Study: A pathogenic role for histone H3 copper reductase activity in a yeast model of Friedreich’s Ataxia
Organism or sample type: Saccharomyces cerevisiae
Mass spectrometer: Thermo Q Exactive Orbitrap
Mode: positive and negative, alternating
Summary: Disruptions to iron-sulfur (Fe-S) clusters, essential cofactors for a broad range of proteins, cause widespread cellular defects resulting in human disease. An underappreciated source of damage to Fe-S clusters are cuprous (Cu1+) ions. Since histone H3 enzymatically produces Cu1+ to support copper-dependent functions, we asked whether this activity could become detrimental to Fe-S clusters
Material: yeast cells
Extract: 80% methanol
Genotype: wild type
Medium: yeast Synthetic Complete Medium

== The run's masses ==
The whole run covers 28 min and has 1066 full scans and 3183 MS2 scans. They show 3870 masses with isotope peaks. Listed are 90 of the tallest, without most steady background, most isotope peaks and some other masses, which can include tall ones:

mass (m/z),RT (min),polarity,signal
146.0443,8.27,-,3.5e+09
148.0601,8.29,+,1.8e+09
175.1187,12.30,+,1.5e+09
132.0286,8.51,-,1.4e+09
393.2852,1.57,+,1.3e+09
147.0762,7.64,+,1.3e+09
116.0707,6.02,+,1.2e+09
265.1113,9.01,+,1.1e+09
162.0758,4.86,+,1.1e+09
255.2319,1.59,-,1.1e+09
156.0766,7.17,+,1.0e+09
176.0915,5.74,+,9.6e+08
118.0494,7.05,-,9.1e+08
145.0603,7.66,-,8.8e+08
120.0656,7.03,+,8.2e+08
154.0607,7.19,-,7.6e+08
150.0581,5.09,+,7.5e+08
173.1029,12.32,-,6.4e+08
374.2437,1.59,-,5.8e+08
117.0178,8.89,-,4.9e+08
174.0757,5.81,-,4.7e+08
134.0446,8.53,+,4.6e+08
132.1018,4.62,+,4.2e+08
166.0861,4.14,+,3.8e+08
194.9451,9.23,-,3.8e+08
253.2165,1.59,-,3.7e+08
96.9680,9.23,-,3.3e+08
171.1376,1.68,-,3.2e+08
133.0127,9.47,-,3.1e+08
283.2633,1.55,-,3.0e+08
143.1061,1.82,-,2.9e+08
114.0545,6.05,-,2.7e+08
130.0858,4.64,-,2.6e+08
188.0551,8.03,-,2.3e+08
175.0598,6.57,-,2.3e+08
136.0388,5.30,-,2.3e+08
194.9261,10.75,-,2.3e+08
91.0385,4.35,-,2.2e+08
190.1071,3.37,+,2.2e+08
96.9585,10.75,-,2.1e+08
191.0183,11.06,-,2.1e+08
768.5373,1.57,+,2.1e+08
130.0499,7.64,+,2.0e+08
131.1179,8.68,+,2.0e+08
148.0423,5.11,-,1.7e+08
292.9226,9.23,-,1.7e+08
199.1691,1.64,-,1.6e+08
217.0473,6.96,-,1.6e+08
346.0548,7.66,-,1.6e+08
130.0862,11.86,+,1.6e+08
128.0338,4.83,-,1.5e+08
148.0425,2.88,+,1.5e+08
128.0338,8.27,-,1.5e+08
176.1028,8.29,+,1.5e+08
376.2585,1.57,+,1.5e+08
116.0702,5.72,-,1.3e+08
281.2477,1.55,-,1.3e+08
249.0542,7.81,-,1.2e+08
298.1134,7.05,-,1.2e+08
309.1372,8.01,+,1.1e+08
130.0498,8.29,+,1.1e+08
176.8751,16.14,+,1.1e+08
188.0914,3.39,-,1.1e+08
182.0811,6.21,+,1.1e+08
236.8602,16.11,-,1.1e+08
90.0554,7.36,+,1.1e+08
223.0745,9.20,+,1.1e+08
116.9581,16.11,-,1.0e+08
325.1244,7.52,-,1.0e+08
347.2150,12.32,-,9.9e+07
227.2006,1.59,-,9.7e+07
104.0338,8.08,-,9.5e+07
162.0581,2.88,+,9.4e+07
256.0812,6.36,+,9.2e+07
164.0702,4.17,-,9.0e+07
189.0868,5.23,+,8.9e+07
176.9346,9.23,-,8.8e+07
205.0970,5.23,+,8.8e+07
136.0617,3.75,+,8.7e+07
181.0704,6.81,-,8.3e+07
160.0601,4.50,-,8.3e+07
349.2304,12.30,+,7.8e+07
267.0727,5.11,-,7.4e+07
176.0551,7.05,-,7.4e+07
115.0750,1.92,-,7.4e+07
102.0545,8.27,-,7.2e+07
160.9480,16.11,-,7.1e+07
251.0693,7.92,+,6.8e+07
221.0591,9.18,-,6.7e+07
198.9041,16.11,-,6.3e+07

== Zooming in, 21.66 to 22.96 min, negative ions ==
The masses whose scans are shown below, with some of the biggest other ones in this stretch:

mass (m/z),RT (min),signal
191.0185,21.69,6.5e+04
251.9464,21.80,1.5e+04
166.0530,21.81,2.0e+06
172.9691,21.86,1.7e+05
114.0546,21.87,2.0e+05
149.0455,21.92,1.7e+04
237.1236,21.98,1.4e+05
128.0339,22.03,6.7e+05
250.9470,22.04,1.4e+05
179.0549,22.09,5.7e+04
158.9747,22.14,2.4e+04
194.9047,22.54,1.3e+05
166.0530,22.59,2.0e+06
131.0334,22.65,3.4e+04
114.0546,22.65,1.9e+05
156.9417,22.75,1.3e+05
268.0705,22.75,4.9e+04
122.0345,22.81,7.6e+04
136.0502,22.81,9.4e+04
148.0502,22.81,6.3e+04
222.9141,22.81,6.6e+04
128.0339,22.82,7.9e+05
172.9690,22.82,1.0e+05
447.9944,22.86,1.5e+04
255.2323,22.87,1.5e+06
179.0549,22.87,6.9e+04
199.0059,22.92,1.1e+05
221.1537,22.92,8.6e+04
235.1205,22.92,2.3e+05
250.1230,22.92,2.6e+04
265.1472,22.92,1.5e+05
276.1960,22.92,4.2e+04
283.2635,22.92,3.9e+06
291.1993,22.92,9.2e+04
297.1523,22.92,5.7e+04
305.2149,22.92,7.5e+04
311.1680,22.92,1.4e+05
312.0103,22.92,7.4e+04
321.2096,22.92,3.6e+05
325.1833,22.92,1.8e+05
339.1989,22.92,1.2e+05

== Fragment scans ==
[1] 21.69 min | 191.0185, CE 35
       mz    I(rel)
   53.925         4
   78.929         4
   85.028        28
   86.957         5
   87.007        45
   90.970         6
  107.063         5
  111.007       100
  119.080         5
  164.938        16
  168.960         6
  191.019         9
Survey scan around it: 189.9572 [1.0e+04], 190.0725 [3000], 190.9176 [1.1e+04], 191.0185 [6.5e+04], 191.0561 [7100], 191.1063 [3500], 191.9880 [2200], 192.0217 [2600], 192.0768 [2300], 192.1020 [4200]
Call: Best ion formula, uncertain: C6H7O7-. The call may need more than this one scan.

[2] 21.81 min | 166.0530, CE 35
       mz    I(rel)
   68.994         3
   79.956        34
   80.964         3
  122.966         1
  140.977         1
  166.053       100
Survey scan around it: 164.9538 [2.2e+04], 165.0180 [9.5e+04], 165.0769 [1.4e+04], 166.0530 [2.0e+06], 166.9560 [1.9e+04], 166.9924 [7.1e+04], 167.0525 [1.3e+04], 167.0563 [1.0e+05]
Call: Reads as inorganic or metal-containing ion. This scan alone may not settle the call.

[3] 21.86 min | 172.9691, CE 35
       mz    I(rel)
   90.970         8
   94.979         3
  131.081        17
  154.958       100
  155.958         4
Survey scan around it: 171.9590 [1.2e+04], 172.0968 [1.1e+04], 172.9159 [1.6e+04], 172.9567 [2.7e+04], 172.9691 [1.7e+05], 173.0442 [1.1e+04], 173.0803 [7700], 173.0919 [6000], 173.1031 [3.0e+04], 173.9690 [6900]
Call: Reads as inorganic or metal-containing ion.

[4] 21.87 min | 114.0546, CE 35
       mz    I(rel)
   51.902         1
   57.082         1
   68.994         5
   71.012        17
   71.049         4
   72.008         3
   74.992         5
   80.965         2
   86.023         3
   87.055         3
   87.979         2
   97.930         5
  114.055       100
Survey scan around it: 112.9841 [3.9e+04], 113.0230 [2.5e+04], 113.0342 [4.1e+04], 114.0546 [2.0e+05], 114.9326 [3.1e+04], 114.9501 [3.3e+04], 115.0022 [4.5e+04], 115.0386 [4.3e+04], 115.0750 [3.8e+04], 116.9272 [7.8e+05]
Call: Mass differences fit C2H4 to 86.023, C3H6 to 72.008, HNCO to 71.049. By mass alone: 72.008 C2H2NO2-. No formula scored well. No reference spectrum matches.

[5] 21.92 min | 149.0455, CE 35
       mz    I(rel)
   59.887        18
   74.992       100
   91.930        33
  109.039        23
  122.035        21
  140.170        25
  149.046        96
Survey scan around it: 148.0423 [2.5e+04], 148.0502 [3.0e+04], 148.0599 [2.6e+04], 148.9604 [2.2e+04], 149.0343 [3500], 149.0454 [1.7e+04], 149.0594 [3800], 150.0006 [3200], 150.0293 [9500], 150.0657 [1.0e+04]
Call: Best ion formula, uncertain: C5H9O5-. The spectrum may be mixed.

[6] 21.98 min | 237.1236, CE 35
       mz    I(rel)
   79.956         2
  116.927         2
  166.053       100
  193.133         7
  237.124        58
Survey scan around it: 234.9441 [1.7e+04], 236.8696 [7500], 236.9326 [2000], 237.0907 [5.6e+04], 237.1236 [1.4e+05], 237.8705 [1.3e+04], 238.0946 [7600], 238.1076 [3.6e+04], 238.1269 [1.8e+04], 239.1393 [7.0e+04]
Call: Level 4: C12H18N2O3 | [M-H]-.
Peaks:
  m/z 193.133 C11H17N2O- (CO2 lost)
  m/z 237.124 C12H17N2O3- (precursor)

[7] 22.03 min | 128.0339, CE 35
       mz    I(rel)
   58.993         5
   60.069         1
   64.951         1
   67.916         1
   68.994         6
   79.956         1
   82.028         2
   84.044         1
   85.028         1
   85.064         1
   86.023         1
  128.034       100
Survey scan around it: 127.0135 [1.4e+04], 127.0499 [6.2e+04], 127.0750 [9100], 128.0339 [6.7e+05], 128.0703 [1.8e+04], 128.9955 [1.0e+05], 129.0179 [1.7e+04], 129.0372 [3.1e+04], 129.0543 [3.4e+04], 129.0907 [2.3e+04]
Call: Mass differences fit C2H2O to 86.023, HNCO to 85.028, CO2 to 84.044, CH2O2 to 82.028. No formula scored well. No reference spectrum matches.

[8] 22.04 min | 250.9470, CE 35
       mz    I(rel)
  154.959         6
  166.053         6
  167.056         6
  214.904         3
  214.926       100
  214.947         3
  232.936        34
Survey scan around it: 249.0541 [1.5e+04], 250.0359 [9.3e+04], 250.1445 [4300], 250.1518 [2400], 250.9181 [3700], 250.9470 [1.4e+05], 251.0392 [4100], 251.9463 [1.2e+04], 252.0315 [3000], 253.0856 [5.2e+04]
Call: Reads as inorganic or metal-containing ion.

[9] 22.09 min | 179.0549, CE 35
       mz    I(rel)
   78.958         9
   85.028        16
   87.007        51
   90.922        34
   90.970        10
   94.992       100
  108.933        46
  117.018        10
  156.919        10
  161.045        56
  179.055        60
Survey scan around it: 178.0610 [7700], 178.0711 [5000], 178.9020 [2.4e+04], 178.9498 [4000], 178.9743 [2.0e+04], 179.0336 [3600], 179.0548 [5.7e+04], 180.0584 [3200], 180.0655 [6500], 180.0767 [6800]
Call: Best ion formula, uncertain: C6H11O6-. This scan alone may not settle the call. Some main peaks are unassigned, so the spectrum may be mixed. The spectrum may be mixed.

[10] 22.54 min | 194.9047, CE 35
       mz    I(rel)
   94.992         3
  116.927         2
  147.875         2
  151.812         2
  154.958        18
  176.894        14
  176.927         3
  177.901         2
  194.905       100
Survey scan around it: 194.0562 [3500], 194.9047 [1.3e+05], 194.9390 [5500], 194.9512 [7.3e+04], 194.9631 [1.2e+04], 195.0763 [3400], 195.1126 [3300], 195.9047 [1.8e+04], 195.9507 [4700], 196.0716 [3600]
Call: Reads as inorganic or metal-containing ion.

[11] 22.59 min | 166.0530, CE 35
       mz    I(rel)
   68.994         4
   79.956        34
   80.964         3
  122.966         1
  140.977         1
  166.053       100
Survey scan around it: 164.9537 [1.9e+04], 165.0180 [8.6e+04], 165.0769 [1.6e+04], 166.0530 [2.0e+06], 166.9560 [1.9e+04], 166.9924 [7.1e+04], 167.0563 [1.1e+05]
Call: Reads as inorganic or metal-containing ion. This scan alone may not settle the call.

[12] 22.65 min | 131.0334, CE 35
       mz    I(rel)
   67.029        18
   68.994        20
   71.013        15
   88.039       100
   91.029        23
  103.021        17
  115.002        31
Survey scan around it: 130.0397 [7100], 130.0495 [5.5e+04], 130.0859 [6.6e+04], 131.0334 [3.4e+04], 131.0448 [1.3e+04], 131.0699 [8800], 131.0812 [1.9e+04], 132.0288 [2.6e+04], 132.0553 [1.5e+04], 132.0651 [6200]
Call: By mass alone: 71.013 C3H3O2-, 67.029 C3H3N2-. No formula scored well. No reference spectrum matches. The spectrum may be mixed.

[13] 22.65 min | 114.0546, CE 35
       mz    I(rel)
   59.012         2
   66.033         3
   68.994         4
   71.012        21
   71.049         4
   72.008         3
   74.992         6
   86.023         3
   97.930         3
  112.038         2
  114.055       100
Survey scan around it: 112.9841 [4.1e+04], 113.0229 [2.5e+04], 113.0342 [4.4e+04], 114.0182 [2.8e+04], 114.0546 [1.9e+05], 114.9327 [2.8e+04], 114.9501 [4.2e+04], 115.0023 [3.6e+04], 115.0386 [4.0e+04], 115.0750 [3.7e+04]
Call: Mass differences fit C2H4 to 86.023, C3H6 to 72.008, HNCO to 71.049. No formula scored well. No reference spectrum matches.

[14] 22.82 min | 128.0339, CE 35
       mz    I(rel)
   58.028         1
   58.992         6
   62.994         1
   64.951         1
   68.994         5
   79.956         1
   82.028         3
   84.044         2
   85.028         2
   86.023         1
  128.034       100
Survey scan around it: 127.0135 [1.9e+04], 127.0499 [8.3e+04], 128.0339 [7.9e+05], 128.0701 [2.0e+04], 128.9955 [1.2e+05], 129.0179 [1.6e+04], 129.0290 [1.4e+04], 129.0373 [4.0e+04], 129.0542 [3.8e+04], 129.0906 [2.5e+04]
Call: Mass differences fit C2H2O to 86.023, HNCO to 85.028, CO2 to 84.044, CH2O2 to 82.028. No formula scored well. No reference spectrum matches.

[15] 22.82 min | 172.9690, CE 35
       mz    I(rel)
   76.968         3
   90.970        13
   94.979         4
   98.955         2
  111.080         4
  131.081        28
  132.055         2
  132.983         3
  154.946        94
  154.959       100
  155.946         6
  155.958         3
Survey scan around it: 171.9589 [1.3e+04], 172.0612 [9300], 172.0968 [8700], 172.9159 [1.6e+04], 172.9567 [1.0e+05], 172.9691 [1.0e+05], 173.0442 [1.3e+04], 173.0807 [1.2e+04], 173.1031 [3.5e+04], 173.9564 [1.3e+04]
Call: Reads as inorganic or metal-containing ion. The spectrum may be mixed.

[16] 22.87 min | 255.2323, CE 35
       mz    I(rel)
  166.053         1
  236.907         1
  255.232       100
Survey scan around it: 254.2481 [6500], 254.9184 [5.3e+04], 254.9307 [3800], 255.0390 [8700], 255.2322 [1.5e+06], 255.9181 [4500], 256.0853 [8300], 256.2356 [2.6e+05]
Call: Likely formula C16H32O2 ([M-H]-, ion C16H31O2-).

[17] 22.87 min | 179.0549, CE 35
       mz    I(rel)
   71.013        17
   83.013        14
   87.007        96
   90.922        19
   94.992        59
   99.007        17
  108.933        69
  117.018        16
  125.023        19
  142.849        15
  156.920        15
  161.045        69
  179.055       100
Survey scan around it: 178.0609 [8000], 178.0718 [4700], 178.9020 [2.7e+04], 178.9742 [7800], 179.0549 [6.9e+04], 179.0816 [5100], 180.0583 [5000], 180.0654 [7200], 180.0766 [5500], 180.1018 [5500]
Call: Likely formula C6H12O6 ([M-H]-, ion C6H11O6-). Some main peaks are unassigned, so the spectrum may be mixed.

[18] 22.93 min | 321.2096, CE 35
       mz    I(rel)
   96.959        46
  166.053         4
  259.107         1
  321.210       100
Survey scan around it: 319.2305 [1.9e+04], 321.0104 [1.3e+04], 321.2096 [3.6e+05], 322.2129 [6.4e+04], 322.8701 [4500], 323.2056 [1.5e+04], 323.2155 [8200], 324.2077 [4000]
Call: Best ion formula, uncertain: C16H33O4S-.

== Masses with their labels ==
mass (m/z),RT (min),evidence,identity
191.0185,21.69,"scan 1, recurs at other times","tentatively C6H7O7- (perhaps background, or a peak's tail)"
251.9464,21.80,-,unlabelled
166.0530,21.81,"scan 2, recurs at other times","probably an inorganic or metal-containing ion (perhaps background, or a peak's tail)"
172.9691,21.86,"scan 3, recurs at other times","probably an inorganic or metal-containing ion (perhaps background, or a peak's tail)"
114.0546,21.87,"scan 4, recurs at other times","unlabelled (perhaps background, or a peak's tail)"
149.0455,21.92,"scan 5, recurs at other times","tentatively C5H9O5- (the spectrum may be mixed) (perhaps background, or a peak's tail)"
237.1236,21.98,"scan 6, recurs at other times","probably C12H18N2O3 [M-H]- (perhaps background, or a peak's tail)"
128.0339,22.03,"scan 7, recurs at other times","unlabelled (perhaps background, or a peak's tail)"
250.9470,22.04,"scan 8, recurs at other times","probably an inorganic or metal-containing ion (perhaps background, or a peak's tail)"
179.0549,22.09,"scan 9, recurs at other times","tentatively C6H11O6- (the spectrum may be mixed) (perhaps background, or a peak's tail)"
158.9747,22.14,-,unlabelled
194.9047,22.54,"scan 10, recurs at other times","probably an inorganic or metal-containing ion (perhaps background, or a peak's tail)"
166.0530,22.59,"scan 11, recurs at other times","probably an inorganic or metal-containing ion (perhaps background, or a peak's tail)"
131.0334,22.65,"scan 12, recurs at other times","unlabelled (perhaps background, or a peak's tail)"
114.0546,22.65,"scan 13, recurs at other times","unlabelled (perhaps background, or a peak's tail)"
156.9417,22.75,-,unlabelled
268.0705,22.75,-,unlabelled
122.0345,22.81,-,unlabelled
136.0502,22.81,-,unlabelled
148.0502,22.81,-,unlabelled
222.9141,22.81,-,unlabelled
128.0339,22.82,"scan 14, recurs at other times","unlabelled (perhaps background, or a peak's tail)"
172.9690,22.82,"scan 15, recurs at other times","probably an inorganic or metal-containing ion (perhaps background, or a peak's tail)"
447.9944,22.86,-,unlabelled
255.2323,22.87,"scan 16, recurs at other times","probably C16H32O2 [M-H]- (perhaps background, or a peak's tail)"
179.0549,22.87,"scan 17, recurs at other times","probably C6H12O6 [M-H]- (the spectrum may be mixed) (perhaps background, or a peak's tail)"
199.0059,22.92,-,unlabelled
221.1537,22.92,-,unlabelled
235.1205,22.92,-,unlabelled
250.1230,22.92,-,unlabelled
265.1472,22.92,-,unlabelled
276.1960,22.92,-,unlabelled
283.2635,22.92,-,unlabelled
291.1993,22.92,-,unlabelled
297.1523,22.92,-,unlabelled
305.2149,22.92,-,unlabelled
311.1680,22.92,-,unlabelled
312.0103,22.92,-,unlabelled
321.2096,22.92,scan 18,tentatively C16H33O4S-
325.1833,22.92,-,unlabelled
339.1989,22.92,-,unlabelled